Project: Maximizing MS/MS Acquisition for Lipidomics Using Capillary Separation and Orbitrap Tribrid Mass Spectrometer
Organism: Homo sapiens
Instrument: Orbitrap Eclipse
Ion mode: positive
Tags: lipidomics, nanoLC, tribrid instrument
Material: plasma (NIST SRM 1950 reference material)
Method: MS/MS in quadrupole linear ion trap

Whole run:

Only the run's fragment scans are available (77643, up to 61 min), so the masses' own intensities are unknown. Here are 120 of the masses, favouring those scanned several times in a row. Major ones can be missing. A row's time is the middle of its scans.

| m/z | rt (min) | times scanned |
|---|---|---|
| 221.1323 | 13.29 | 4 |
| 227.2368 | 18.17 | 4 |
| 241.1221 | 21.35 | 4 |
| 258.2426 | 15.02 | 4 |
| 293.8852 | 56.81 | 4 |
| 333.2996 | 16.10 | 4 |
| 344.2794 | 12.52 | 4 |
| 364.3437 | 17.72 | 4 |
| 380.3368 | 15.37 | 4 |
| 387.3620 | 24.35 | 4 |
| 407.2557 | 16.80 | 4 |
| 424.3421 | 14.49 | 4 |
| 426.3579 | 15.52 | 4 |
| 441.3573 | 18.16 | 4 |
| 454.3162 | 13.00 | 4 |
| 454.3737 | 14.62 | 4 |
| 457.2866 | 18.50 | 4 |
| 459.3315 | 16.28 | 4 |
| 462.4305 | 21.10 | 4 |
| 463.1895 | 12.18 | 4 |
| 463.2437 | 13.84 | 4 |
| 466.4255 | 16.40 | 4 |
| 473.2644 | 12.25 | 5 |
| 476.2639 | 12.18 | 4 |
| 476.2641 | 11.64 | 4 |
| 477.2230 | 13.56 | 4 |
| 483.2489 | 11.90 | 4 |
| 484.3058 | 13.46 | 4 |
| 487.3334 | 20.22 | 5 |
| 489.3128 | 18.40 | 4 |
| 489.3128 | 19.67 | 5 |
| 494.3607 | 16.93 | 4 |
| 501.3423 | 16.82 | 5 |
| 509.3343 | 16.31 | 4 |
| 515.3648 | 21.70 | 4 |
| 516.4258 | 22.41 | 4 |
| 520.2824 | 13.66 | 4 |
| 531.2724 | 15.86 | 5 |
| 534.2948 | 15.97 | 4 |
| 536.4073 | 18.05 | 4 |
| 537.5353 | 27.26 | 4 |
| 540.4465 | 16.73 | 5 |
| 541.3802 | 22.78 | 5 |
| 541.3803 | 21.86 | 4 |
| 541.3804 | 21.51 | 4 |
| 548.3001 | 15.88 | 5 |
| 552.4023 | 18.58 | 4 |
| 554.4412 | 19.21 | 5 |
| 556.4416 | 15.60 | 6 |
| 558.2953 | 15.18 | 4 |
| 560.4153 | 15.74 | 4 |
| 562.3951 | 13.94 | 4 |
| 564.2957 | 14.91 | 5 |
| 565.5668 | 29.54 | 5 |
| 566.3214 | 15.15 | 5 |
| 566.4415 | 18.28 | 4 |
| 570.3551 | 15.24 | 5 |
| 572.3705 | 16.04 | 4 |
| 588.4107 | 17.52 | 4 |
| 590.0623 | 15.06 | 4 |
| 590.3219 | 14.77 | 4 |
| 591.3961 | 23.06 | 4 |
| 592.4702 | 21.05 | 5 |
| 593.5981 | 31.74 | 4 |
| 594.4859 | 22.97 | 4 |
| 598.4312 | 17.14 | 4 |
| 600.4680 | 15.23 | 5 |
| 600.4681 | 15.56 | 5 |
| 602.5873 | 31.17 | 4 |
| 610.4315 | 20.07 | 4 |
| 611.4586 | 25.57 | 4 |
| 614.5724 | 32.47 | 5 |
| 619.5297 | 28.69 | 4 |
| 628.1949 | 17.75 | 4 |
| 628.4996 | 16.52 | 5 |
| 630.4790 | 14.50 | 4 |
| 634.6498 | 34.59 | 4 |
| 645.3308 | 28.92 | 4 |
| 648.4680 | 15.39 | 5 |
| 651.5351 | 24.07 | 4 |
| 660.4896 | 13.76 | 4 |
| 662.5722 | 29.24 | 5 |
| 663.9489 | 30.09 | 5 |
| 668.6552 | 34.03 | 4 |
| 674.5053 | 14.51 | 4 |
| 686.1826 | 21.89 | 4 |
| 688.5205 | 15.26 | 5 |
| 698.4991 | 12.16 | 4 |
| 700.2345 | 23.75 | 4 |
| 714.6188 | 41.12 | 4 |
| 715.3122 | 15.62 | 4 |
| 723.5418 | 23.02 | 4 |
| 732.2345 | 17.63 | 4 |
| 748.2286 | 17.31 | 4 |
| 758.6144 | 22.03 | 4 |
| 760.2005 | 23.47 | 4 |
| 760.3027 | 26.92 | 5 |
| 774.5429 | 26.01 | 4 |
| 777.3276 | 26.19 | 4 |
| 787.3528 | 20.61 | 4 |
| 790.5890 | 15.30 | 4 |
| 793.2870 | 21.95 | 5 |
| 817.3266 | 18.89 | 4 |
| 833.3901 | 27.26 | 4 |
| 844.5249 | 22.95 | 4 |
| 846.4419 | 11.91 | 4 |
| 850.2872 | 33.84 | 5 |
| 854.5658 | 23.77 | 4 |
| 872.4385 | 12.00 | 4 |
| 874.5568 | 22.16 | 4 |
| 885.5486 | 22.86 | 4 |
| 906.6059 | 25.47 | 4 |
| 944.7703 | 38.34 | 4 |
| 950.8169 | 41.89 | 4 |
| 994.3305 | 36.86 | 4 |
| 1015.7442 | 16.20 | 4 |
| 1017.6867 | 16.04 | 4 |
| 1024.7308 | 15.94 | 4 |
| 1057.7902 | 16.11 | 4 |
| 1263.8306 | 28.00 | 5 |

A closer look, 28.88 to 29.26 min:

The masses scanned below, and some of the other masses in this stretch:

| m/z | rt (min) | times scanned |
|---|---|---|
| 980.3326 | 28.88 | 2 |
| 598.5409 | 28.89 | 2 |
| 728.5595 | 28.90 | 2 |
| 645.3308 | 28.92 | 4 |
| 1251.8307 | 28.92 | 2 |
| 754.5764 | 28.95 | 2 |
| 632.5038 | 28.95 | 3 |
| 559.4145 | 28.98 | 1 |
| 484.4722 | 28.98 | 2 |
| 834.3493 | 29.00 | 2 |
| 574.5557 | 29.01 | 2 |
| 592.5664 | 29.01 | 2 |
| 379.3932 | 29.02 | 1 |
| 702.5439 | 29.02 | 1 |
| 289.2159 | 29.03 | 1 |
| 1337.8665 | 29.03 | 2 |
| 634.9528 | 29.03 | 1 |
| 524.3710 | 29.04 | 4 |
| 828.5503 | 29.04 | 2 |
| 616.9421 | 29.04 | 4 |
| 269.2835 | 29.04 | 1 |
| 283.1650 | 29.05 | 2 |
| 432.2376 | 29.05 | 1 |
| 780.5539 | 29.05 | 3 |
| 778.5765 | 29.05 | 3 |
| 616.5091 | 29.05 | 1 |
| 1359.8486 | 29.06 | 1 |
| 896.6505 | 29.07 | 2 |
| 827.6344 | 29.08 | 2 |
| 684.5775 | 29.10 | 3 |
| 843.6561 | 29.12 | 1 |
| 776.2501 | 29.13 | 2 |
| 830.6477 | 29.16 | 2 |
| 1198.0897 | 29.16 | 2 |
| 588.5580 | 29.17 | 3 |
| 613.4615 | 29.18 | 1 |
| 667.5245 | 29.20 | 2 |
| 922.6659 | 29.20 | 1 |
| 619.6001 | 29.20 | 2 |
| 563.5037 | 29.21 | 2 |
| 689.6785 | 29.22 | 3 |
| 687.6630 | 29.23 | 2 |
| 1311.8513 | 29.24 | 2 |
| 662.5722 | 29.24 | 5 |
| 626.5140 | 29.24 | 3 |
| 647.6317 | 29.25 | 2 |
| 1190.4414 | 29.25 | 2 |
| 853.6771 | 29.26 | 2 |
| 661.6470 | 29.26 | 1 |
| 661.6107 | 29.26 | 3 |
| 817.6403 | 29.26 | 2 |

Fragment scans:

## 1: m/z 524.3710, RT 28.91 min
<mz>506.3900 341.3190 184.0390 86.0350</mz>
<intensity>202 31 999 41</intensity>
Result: The ion is C26H55NO7P+. This scan alone may not settle the call.

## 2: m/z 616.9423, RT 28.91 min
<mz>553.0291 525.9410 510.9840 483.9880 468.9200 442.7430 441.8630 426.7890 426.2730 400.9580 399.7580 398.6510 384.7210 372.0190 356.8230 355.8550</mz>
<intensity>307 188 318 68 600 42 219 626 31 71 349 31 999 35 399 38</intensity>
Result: Reads as inorganic or metal-containing ion.

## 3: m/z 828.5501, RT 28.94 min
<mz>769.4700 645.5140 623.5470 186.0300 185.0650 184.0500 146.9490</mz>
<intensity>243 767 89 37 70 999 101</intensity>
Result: Likely the lipid PC 38:6 (C46H80NO8P, [M+Na]+). This ion alone may not settle the call.

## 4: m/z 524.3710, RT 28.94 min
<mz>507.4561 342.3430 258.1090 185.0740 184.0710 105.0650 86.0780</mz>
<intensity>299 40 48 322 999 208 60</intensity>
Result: The ion is C26H55NO7P+.

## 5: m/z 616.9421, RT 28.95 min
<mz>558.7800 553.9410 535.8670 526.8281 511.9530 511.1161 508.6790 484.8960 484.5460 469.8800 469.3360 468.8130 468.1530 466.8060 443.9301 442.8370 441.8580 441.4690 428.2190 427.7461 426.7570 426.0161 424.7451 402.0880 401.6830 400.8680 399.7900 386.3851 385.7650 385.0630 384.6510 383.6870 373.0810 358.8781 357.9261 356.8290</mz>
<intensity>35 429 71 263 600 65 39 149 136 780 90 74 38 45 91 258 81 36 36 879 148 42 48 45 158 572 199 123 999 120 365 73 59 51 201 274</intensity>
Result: Reads as inorganic or metal-containing ion.

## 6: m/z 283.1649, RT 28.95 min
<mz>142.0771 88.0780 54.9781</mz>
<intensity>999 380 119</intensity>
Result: Ion formula probably C14H23N2O4+. This scan alone may not settle the call.
Chance of each structure for C7H11NO2 [2M+H]+:
- 1-morpholin-4-ylprop-2-en-1-one, C=CC(=O)N1CCOCC1, p=0.24
- other, p=0.76

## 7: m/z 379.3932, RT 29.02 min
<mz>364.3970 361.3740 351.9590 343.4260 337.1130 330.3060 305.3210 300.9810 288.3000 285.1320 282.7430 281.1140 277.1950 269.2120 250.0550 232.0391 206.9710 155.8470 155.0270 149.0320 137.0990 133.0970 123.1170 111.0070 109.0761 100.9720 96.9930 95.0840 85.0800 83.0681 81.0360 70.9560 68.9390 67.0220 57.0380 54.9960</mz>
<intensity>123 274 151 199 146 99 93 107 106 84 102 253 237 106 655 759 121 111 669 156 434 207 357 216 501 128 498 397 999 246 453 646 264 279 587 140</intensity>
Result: No annotation.

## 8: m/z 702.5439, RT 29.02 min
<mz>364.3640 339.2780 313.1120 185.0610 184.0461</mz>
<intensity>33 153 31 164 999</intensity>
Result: Ion formula probably C39H77NO7P+. This scan alone may not settle the call.

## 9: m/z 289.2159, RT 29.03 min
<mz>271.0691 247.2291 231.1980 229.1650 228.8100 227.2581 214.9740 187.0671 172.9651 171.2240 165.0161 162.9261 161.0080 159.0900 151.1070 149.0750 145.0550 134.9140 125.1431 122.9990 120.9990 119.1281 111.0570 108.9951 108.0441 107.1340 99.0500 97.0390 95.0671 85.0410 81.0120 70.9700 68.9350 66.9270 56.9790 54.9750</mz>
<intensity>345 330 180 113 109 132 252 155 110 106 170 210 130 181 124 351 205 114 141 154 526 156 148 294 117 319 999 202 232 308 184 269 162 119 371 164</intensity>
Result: No confident match or formula.

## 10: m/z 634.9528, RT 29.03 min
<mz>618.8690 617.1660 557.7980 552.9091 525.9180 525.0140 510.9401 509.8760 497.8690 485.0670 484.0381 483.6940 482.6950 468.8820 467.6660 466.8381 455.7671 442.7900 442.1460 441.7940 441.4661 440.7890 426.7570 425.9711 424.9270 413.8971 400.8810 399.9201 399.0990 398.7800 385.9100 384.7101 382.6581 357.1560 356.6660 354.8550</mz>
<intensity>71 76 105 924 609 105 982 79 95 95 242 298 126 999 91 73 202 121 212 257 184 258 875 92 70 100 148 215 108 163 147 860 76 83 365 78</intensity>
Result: Reads as inorganic or metal-containing ion.

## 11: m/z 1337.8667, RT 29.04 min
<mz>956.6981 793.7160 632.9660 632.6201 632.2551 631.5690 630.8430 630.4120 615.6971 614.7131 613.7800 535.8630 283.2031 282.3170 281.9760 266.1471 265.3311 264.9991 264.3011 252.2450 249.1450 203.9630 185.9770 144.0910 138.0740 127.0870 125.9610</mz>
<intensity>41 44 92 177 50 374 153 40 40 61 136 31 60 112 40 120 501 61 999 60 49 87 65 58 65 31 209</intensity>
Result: The ion is C68H125N2O23+. This scan alone may not settle the call. Much of the strong signal is not assigned to this ion.

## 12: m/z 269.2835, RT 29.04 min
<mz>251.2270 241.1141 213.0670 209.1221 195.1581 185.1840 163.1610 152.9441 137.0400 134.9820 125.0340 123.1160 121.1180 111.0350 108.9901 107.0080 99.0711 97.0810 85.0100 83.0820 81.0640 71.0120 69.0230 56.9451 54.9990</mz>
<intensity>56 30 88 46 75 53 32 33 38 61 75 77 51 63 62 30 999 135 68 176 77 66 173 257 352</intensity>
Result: Unassigned.

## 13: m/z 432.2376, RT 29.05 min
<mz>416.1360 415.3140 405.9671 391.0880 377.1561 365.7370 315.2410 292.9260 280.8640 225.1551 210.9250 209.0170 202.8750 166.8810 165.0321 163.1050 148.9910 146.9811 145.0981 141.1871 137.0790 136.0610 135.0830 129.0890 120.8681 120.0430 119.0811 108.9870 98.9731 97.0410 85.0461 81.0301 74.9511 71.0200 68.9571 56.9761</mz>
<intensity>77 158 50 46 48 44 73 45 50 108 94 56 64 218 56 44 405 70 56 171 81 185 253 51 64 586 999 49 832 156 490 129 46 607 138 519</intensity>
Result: Unassigned.

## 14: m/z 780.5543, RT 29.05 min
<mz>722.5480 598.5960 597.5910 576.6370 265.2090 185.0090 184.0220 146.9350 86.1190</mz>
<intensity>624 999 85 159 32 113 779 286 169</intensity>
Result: Ion formula probably C44H79NO8P+.

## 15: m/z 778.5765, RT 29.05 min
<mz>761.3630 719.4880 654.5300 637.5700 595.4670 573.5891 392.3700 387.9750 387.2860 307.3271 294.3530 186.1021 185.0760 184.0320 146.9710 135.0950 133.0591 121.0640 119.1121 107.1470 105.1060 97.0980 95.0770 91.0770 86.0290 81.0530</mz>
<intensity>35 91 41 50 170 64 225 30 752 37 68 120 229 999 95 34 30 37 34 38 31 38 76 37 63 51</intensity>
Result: Ion formula probably C45H81NO7P+. This scan alone may not settle the call.

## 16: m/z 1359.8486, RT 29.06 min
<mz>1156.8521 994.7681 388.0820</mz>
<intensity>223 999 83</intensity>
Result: [M+Na]+ of C68H124N2O23; a weak lead is GA1 d18:1/24:1, CCCCCCCCC=CCCCCCCCCCCCCCC(=O)NC(COC1OC(CO)C(OC2OC(CO)C(OC3OC(CO)C(O)C(OC4OC(CO)C(O)C(O)C4O)C3NC(C)=O)C(O)C2O)C(O)C1O)C(O)C=CCCCCCCCCCCCCC or something close to it. This ion alone may not settle the call.

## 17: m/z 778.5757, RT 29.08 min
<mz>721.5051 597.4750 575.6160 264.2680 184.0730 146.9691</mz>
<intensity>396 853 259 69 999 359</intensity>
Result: Ion formula probably C45H81NO7P+.

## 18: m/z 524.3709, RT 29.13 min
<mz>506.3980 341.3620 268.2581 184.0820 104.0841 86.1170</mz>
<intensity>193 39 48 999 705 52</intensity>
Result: The ion is C26H55NO7P+. This scan alone may not settle the call.

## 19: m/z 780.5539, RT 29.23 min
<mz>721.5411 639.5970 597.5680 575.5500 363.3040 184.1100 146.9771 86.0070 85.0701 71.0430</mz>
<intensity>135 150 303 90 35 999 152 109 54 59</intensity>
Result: Likely the lipid PC 34:2 (C42H80NO8P, [M+Na]+). This ion alone may not settle the call.

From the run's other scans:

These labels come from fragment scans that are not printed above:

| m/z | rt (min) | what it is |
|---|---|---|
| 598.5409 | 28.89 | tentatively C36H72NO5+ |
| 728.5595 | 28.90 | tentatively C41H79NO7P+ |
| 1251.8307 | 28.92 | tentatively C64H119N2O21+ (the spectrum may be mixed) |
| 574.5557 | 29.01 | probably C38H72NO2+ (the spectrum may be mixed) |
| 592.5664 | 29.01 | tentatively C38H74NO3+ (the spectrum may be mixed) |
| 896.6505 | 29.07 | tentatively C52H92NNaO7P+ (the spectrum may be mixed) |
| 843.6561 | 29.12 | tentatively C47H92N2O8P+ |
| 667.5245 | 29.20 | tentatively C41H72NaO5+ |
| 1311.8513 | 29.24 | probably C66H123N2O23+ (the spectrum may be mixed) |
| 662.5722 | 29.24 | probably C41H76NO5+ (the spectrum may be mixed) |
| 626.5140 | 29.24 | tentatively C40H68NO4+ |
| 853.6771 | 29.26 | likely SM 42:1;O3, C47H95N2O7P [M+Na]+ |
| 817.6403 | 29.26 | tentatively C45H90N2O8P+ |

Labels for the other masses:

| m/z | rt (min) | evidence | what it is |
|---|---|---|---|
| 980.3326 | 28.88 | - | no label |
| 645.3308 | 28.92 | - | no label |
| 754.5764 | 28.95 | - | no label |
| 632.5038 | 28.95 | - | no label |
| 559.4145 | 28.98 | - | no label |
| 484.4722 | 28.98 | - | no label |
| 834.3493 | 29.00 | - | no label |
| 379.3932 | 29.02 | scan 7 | no label |
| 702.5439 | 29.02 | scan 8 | tentatively C39H77NO7P+ |
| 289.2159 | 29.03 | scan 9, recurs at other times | no label (perhaps background, or a peak's tail) |
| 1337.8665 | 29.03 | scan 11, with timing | probably [M+H]+ of the molecule that gives 1359.8486 (tentatively GA1 d18:1/24:1 or an isomer) |
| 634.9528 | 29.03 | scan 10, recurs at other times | probably an inorganic or metal-containing ion (perhaps background, or a peak's tail) |
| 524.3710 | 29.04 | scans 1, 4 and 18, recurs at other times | probably C26H55NO7P+ (perhaps background, or a peak's tail) |
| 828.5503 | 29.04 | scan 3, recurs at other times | likely PC 38:6, C46H80NO8P [M+Na]+ (perhaps background, or a peak's tail) |
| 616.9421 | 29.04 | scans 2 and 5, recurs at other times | probably an inorganic or metal-containing ion (perhaps background, or a peak's tail) |
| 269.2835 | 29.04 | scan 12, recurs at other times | no label (perhaps background, or a peak's tail) |
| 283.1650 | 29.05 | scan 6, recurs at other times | tentatively C14H23N2O4+ (perhaps background, or a peak's tail) |
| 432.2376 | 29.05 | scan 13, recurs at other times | no label (perhaps background, or a peak's tail) |
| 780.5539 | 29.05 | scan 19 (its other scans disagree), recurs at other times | likely PC 34:2, C42H80NO8P [M+Na]+ (perhaps background, or a peak's tail) |
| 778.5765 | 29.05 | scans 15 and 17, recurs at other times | tentatively C45H81NO7P+ (perhaps background, or a peak's tail) |
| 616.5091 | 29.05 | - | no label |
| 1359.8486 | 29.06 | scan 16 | tentatively GA1 d18:1/24:1 or an isomer, C68H124N2O23 [M+Na]+ |
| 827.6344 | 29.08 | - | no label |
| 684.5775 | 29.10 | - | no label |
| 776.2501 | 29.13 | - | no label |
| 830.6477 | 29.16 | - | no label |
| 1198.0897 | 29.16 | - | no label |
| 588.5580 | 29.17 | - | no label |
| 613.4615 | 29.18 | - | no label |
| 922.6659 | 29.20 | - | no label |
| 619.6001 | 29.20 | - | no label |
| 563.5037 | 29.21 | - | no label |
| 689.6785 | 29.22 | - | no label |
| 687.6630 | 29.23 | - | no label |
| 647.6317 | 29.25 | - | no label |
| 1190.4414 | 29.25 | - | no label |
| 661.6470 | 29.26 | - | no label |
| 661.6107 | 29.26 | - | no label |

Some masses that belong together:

- At 29.06 min, 2 masses probably come from one molecule, tentatively GA1 d18:1/24:1 or an isomer (C68H124N2O23): 1359.8486 [M+Na]+ and 1337.8665 [M+H]+.